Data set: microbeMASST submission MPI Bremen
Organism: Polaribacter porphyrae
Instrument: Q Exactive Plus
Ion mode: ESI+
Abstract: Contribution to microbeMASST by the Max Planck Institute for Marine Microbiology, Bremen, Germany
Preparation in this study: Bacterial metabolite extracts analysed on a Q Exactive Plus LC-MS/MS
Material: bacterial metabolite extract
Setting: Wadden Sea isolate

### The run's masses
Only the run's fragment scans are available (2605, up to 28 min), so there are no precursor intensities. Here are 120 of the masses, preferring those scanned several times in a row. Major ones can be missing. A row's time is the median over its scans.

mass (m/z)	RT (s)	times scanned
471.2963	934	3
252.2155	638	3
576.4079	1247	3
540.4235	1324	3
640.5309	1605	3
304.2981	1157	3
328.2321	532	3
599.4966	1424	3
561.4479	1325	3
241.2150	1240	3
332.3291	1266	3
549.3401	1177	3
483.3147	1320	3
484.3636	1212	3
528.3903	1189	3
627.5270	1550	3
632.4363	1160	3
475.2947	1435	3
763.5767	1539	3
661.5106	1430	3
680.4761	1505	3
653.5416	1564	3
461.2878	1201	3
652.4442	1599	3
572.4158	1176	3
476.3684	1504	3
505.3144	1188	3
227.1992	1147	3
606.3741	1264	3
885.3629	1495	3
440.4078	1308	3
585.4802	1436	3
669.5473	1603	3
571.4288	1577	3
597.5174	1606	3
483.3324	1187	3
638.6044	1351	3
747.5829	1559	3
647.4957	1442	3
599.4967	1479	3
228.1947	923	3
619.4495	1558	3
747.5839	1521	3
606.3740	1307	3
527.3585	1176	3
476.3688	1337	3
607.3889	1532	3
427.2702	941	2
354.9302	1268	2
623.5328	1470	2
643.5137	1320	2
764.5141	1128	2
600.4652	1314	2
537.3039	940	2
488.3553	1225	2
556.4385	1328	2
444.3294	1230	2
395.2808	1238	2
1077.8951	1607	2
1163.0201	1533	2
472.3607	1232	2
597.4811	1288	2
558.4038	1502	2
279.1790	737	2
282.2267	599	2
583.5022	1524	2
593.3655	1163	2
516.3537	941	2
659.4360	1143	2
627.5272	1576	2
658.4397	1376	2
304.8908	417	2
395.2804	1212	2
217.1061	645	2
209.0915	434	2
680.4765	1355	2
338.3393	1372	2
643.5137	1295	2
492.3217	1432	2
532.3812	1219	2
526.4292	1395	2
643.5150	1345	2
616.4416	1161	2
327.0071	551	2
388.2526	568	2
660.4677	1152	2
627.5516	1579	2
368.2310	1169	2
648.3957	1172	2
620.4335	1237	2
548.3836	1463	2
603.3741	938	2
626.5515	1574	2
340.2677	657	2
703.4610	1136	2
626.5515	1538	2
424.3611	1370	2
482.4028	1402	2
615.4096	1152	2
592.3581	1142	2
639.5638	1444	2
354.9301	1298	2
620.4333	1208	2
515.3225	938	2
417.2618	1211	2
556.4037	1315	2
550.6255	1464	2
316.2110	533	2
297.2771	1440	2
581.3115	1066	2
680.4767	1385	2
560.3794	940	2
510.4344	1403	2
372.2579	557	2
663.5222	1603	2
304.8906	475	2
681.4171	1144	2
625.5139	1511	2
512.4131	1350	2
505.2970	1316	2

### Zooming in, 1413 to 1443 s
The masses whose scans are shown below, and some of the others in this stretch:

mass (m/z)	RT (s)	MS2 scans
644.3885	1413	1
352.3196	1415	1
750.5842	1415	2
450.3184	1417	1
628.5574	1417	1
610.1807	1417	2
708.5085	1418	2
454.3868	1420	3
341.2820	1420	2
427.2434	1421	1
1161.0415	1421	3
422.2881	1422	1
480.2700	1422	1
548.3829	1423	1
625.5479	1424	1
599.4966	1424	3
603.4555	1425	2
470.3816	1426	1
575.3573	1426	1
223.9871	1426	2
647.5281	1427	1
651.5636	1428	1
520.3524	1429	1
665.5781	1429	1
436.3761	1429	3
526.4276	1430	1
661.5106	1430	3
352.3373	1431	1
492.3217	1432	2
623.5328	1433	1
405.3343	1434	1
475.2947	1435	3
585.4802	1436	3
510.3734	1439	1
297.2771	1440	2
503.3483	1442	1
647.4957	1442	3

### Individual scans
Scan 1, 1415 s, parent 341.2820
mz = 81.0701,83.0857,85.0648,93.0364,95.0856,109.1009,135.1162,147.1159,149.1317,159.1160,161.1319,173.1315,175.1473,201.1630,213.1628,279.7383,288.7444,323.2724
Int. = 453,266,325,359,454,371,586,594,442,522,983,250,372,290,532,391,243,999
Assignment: Precursor loses H2O to 323.2724. Fragments with one fitting formula: 161.1319 C12H17+, 159.1160 C12H15+, 149.1317 C11H17+, 135.1162 C10H15+, 109.1009 C8H13+, 95.0856 C7H11+, 85.0648 C5H9O+, 83.0857 C6H11+, 81.0701 C6H9+. Formula: undetermined. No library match.

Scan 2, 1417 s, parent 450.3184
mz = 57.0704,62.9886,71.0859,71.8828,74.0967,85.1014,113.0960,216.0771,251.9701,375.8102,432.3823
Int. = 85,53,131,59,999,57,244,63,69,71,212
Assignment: Best ion formula, uncertain: C26H44NO5+. Confidence 0.51.
Peak assignments: 113.0960 = C7H13O+; 85.1014 = C6H13+; 74.0967 = C4H12N+; 71.0859 = C5H11+; 57.0704 = C4H9+

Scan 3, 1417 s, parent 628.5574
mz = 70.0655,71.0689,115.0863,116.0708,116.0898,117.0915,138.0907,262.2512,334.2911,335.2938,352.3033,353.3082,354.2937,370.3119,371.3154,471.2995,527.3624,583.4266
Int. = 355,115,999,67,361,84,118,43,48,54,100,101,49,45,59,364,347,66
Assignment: Fragments with one fitting formula: 138.0907 C8H12NO+, 116.0708 C5H10NO2+, 115.0863 C5H11N2O+, 70.0655 C4H8N+. Commonly read as 70.0655 (proline immonium), though other structures fit. Formula: undetermined. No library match.

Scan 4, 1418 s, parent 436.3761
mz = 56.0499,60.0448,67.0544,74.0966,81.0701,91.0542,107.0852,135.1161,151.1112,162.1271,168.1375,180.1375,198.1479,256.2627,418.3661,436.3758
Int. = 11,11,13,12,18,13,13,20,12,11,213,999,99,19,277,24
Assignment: Best ion formula, uncertain: C27H50NO3+. Confidence 0.83.
Peak assignments: 436.3758 = C27H50NO3+ (precursor); 418.3661 = C27H48NO2+; 198.1479 = C11H20NO2+; 180.1375 = C11H18NO+; 168.1375 = C10H18NO+

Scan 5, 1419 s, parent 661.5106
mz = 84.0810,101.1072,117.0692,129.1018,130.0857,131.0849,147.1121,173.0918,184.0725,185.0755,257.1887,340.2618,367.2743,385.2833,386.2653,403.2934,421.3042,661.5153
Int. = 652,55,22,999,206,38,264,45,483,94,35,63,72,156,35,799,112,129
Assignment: Fragments with one fitting formula: 147.1121 C6H15N2O2+, 130.0857 C6H12NO2+, 129.1018 C6H13N2O+, 101.1072 C5H13N2+, 84.0810 C5H10N+. Commonly read as 84.0810 (lysine or pipecolate immonium), though other structures fit. Tentative formulas, best first: C39H69N2O6+, score 0.25. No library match.

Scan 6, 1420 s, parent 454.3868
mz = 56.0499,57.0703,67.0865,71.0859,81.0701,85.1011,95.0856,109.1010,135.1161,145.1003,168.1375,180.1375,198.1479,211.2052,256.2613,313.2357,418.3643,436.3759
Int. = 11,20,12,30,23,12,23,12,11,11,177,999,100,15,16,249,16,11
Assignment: Best ion formula, uncertain: C27H52NO4+. Confidence 0.89.
Peak assignments: 313.2357 = C18H33O4+; 198.1479 = C11H20NO2+; 180.1375 = C11H18NO+; 168.1375 = C10H18NO+

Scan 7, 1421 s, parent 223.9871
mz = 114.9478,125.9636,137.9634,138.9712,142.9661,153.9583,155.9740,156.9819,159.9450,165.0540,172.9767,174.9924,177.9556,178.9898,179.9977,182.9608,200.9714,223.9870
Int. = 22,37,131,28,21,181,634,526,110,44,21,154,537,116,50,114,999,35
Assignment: Reads as inorganic or metal-containing ion. Confidence 0.80.

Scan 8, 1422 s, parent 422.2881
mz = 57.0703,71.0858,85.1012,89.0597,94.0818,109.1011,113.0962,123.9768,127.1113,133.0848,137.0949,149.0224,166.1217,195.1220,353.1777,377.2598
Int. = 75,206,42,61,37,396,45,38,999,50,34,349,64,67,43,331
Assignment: Ion formula C24H40NO5+; adduct and structure open. Confidence 0.94.
Peak assignments: 195.1220 = C8H19O5+; 166.1217 = C10H16NO+; 149.0224 = C8H5O3+; 127.1113 = C8H15O+; 113.0962 = C7H13O+; 109.1011 = C8H13+; 85.1012 = C6H13+; 71.0858 = C5H11+; 57.0703 = C4H9+
Structure candidates for C24H36O5 [M+NH4]+, most likely first: CCCCC(CC)COC(=O)c1ccccc1C(=O)OCC(CC)CCC(C)=O (in silico) 11%; other 89%

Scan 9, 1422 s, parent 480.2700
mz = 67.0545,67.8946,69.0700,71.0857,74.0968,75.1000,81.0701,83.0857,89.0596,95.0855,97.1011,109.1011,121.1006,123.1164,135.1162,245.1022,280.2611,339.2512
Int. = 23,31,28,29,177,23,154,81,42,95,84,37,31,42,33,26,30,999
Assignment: C22H43NO8P+; most likely C22H42NO8P as [M+H]+. No structure assigned. Confidence 0.92. Class: Glycerophospholipids.
Peak assignments: 339.2512 = C20H35O4+; 123.1164 = C9H15+; 97.1011 = C7H13+; 95.0855 = C7H11+; 89.0596 = C4H9O2+; 83.0857 = C6H11+; 81.0701 = C6H9+; 74.0968 = C4H12N+
Structure candidates for C22H42NO8P [M+H]+, most likely first: CCCCCCC=CCCCCCCCC(=O)OCC(COP(=O)(O)OCCN)OC=O (in silico) 5%; CCCCCCC=CCCCCCCCC(=O)OC(COC=O)COP(=O)(O)OCCN (in silico) 5%; other 90%

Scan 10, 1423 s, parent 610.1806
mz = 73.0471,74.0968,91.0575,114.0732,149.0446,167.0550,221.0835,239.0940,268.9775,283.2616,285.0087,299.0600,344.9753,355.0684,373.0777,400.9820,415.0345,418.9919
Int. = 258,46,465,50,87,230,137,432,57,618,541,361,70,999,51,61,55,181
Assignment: Reads as siloxane background ion. Confidence 0.95.

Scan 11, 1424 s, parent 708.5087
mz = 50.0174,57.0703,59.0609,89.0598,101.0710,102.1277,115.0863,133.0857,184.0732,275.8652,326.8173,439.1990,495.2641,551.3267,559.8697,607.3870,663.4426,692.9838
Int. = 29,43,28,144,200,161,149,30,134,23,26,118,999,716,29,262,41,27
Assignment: Fragments with one fitting formula: 115.0863 C5H11N2O+, 102.1277 C6H16N+, 101.0710 C4H9N2O+, 89.0598 C4H9O2+. Formula: undetermined. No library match.

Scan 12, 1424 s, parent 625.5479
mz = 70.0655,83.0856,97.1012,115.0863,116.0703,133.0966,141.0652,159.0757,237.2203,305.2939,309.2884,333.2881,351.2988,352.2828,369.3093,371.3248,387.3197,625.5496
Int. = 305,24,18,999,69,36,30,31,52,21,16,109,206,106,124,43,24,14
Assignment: Tentatively CCCCCCCCCCCCCCCC(=O)OC(CCCCCCCCCCCCC)CC(=O)NC(CCCN)C(=O)O or a related isomer (C37H72N2O5, [M+H]+). Confidence 0.52. Class: Carboxylic acids and derivatives.
Peak assignments: 625.5496 = C37H73N2O5+ (precursor); 369.3093 = C21H41N2O3+; 352.2828 = C21H38NO3+; 351.2988 = C21H39N2O2+; 237.2203 = C16H29O+; 116.0703 = C5H10NO2+; 115.0863 = C5H11N2O+; 70.0655 = C4H8N+
Structure candidates for C37H72N2O5 [M+H]+, most likely first: CCCCCCCCCCCCCCCC(=O)OC(CCCCCCCCCCCCC)CC(=O)NC(CCCN)C(=O)O 42%; CCCCCCCCCCCCCCCC(=O)OC(CCCCCCCC)CCCCCCC(=O)NC(CCCN)C(=O)O 4%; other 54%

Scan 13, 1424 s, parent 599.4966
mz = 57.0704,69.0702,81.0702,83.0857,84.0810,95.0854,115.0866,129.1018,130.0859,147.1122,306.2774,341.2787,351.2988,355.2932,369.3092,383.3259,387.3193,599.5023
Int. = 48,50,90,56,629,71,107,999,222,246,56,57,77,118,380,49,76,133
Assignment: Best ion formula, uncertain: C34H67N2O6+. Confidence 0.76.
Peak assignments: 599.5023 = C34H67N2O6+ (precursor); 383.3259 = C22H43N2O3+; 369.3092 = C21H41N2O3+; 351.2988 = C21H39N2O2+; 341.2787 = C19H37N2O3+; 147.1122 = C6H15N2O2+; 130.0859 = C6H12NO2+; 129.1018 = C6H13N2O+; 115.0866 = C5H11N2O+; 95.0854 = C7H11+; 84.0810 = C5H10N+; 83.0857 = C6H11+; 81.0702 = C6H9+; 69.0702 = C5H9+; 57.0704 = C4H9+

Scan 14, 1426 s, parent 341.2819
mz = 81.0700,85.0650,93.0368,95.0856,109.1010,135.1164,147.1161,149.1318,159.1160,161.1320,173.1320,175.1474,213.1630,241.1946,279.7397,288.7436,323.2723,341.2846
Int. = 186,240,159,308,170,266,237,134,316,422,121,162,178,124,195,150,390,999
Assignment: Ion formula C24H37O+; adduct and structure open. Confidence 1.00. Class: Steroids and steroid derivatives.
Peak assignments: 341.2846 = C24H37O+ (precursor); 323.2723 = C24H35+; 241.1946 = C18H25+; 213.1630 = C16H21+; 175.1474 = C13H19+; 173.1320 = C13H17+; 161.1320 = C12H17+; 159.1160 = C12H15+; 149.1318 = C11H17+; 147.1161 = C11H15+; 135.1164 = C10H15+; 109.1010 = C8H13+; 95.0856 = C7H11+; 85.0650 = C5H9O+; 81.0700 = C6H9+

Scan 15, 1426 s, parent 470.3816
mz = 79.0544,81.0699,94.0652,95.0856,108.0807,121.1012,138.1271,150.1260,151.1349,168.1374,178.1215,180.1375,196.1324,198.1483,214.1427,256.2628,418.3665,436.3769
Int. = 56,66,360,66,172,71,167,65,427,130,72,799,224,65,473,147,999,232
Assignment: Best ion formula, uncertain: C27H52NO5+. Confidence 0.63.
Peak assignments: 256.2628 = C16H34NO+; 214.1427 = C11H20NO3+; 198.1483 = C11H20NO2+; 196.1324 = C11H18NO2+; 180.1375 = C11H18NO+; 178.1215 = C11H16NO+; 168.1374 = C10H18NO+; 138.1271 = C9H16N+; 121.1012 = C9H13+; 108.0807 = C7H10N+; 95.0856 = C7H11+; 94.0652 = C6H8N+; 81.0699 = C6H9+; 79.0544 = C6H7+

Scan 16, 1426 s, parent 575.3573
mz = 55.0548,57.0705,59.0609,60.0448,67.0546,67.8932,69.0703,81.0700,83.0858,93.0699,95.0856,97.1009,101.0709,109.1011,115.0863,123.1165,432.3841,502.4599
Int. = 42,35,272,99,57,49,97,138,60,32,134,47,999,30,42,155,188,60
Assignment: Fragments with one fitting formula: 123.1165 C9H15+, 101.0709 C4H9N2O+, 95.0856 C7H11+, 83.0858 C6H11+, 81.0700 C6H9+, 67.0546 C5H7+, 60.0448 C2H6NO+. Formula: undetermined. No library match.

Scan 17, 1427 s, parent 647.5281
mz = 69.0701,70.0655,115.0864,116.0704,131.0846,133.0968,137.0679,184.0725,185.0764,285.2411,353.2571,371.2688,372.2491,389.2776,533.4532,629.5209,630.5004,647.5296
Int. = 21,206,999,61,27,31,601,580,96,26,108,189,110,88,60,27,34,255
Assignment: Fragments with one fitting formula: 116.0704 C5H10NO2+, 115.0864 C5H11N2O+, 70.0655 C4H8N+. Commonly read as 70.0655 (proline immonium), though other structures fit. Formula: undetermined. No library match.

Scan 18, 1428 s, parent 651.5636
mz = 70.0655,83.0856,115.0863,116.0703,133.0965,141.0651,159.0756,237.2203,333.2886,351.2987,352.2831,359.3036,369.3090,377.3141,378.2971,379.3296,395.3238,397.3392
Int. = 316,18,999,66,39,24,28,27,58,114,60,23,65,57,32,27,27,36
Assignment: Tentatively CCCCCCCCC=CCCCCCCCCCCCC(=O)OC(CCCCC)CCCCCC(=O)NC(CCCN)C(=O)O or a related isomer (C39H74N2O5, [M+H]+). Confidence 0.52. Class: Carboxylic acids and derivatives.
Peak assignments: 352.2831 = C21H38NO3+; 351.2987 = C21H39N2O2+; 333.2886 = C21H37N2O+; 116.0703 = C5H10NO2+; 115.0863 = C5H11N2O+; 70.0655 = C4H8N+

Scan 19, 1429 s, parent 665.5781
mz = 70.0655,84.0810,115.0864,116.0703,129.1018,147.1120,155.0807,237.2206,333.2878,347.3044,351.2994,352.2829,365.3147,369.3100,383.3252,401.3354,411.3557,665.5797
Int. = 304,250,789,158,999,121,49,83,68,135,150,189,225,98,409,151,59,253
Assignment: C40H77N2O5+; most likely C40H76N2O5 as [M+H]+. No structure assigned. Confidence 0.98. Class: Carboxylic acids and derivatives.
Peak assignments: 665.5797 = C40H77N2O5+ (precursor); 401.3354 = C22H45N2O4+; 383.3252 = C22H43N2O3+; 369.3100 = C21H41N2O3+; 365.3147 = C22H41N2O2+; 352.2829 = C21H38NO3+; 351.2994 = C21H39N2O2+; 347.3044 = C22H39N2O+; 237.2206 = C16H29O+; 155.0807 = C7H11N2O2+; 147.1120 = C6H15N2O2+; 129.1018 = C6H13N2O+; 116.0703 = C5H10NO2+; 115.0864 = C5H11N2O+; 84.0810 = C5H10N+; 70.0655 = C4H8N+
Structure candidates for C40H76N2O5 [M+H]+, most likely first: CCCCCCCCC=CCCCCCCCC(=O)OC(CCCCCCCC)CCCCCCCC(=O)NC(CCCN)C(=O)O 7%; CCCCCCCCCCCCCC(CC(=O)NC(CCCN)C(=O)O)OC(=O)CCCCCCCCCC1CC1CCCCCC 6%; CCCCCCCCC=CCCCCCCCC(=O)OC(CCCCCCCCCCCCCC)CC(=O)NC(CCCN)C(=O)O (in silico) 6%; other 81%

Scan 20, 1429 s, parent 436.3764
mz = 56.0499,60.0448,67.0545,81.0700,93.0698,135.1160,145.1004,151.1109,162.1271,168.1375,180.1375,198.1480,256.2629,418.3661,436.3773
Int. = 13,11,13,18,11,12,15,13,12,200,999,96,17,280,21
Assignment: Best ion formula, uncertain: C27H50NO3+. Confidence 0.83.
Peak assignments: 436.3773 = C27H50NO3+ (precursor); 418.3661 = C27H48NO2+; 198.1480 = C11H20NO2+; 180.1375 = C11H18NO+; 168.1375 = C10H18NO+

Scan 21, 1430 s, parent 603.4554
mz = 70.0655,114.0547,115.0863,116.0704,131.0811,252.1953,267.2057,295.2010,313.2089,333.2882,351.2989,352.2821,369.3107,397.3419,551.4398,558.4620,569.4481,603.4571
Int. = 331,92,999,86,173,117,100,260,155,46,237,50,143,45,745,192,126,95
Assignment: Fragments with one fitting formula: 131.0811 C5H11N2O2+, 116.0704 C5H10NO2+, 115.0863 C5H11N2O+, 114.0547 C5H8NO2+, 70.0655 C4H8N+. Commonly read as 70.0655 (proline immonium), though other structures fit. Formula: undetermined. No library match.

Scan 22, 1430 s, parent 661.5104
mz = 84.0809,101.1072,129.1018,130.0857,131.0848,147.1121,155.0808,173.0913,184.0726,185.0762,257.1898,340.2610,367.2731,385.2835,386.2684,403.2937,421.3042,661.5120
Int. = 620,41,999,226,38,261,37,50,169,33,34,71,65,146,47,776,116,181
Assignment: Best ion formula, uncertain: C37H70N2NaO6+. Another ion of the same compound would help confirm this. Confidence 0.68.
Peak assignments: 661.5120 = C37H70N2NaO6+ (precursor); 340.2610 = C21H35NNaO+; 173.0913 = C7H13N2O3+; 147.1121 = C6H15N2O2+; 130.0857 = C6H12NO2+; 129.1018 = C6H13N2O+; 101.1072 = C5H13N2+; 84.0809 = C5H10N+

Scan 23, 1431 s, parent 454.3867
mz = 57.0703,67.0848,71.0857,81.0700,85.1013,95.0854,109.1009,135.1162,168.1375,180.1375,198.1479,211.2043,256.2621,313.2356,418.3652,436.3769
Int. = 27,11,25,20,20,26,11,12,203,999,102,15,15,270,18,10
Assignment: Best ion formula, uncertain: C27H52NO4+. Confidence 0.89.
Peak assignments: 313.2356 = C18H33O4+; 198.1479 = C11H20NO2+; 180.1375 = C11H18NO+; 168.1375 = C10H18NO+

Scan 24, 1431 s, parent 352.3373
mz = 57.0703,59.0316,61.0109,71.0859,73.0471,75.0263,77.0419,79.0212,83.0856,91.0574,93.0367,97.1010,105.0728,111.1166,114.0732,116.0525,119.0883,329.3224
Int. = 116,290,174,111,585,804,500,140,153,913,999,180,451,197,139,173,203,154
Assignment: Fragments with one fitting formula: 111.1166 C8H15+, 97.1010 C7H13+, 83.0856 C6H11+, 71.0859 C5H11+. Formula: undetermined. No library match.

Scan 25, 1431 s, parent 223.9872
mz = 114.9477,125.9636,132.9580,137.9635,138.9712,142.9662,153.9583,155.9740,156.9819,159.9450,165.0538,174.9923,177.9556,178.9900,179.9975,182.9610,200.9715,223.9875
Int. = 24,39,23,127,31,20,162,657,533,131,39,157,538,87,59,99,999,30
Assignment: Reads as inorganic or metal-containing ion. Confidence 0.80.

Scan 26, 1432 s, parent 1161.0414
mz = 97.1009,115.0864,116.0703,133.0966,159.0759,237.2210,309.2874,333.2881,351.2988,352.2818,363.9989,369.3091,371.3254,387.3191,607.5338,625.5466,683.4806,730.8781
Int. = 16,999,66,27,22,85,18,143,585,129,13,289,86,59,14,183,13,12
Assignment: Fragments with one fitting formula: 116.0703 C5H10NO2+, 115.0864 C5H11N2O+. Formula: undetermined. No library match.

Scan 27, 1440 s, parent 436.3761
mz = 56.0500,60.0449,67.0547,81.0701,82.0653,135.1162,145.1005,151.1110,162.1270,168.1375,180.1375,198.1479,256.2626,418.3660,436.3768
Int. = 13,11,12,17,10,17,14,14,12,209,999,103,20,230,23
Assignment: Best ion formula, uncertain: C27H50NO3+. Confidence 0.83.
Peak assignments: 436.3768 = C27H50NO3+ (precursor); 418.3660 = C27H48NO2+; 198.1479 = C11H20NO2+; 180.1375 = C11H18NO+; 168.1375 = C10H18NO+

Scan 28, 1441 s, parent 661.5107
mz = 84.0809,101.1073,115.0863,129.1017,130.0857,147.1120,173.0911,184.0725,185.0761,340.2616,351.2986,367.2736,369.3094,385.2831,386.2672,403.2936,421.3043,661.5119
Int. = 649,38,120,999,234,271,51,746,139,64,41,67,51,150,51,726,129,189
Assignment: Fragments with one fitting formula: 147.1120 C6H15N2O2+, 130.0857 C6H12NO2+, 129.1017 C6H13N2O+, 115.0863 C5H11N2O+, 84.0809 C5H10N+. Commonly read as 84.0809 (lysine or pipecolate immonium), though other structures fit. Formula: undetermined. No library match.

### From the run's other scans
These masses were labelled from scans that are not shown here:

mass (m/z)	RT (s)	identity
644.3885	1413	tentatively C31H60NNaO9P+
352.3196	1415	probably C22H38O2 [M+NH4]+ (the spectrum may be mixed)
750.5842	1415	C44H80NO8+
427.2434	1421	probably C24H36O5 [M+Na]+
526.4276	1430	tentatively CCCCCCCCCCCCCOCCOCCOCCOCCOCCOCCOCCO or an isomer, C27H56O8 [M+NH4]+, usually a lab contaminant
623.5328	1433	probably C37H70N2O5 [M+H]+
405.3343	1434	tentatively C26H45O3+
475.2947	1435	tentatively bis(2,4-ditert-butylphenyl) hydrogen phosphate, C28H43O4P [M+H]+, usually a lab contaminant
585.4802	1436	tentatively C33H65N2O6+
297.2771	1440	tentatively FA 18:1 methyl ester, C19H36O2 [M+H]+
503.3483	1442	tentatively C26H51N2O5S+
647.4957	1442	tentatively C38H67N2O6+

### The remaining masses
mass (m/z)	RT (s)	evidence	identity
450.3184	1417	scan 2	tentatively C26H44NO5+
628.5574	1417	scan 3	unknown
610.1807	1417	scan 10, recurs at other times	probably a siloxane background ion (perhaps background, or a peak's tail)
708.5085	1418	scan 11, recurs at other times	unknown (perhaps background, or a peak's tail)
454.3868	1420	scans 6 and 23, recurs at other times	tentatively C27H52NO4+ (perhaps background, or a peak's tail)
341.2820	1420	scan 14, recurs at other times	C24H37O+ (perhaps background, or a peak's tail)
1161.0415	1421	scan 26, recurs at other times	unknown (perhaps background, or a peak's tail)
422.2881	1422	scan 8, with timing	probably [M+NH4]+ of the molecule that gives 427.2434 (C24H36O5)
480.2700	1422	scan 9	probably C22H42NO8P [M+H]+
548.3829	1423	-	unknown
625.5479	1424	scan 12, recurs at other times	tentatively CCCCCCCCCCCCCCCC(=O)OC(CCCCCCCCCCCCC)CC(=O)NC(CCCN)C(=O)O or an isomer, C37H72N2O5 [M+H]+ (perhaps background, or a peak's tail)
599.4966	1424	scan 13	tentatively C34H67N2O6+
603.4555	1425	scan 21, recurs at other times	unknown (perhaps background, or a peak's tail)
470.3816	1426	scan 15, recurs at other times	tentatively C27H52NO5+ (perhaps background, or a peak's tail)
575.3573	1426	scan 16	unknown
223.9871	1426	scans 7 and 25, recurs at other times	probably an inorganic or metal-containing ion (perhaps background, or a peak's tail)
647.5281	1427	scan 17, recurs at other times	unknown (perhaps background, or a peak's tail)
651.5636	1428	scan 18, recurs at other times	tentatively CCCCCCCCC=CCCCCCCCCCCCC(=O)OC(CCCCC)CCCCCC(=O)NC(CCCN)C(=O)O or an isomer, C39H74N2O5 [M+H]+ (perhaps background, or a peak's tail)
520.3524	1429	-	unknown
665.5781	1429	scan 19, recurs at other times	probably C40H76N2O5 [M+H]+ (perhaps background, or a peak's tail)
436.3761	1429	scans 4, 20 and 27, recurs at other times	tentatively C27H50NO3+ (perhaps background, or a peak's tail)
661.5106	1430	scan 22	tentatively C37H70N2NaO6+
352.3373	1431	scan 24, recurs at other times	unknown (perhaps background, or a peak's tail)
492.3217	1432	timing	probably [M+NH4]+ of the molecule that gives 475.2947 (C28H43O4P), usually a lab contaminant
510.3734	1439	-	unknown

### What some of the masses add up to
- At 1421 s, 2 masses probably come from one molecule, C24H36O5: 427.2434 [M+Na]+ and 422.2881 [M+NH4]+.
- At 1435 s, 2 masses probably come from one molecule, tentatively bis(2,4-ditert-butylphenyl) hydrogen phosphate (C28H43O4P), usually a lab contaminant: 475.2947 [M+H]+ and 492.3217 [M+NH4]+.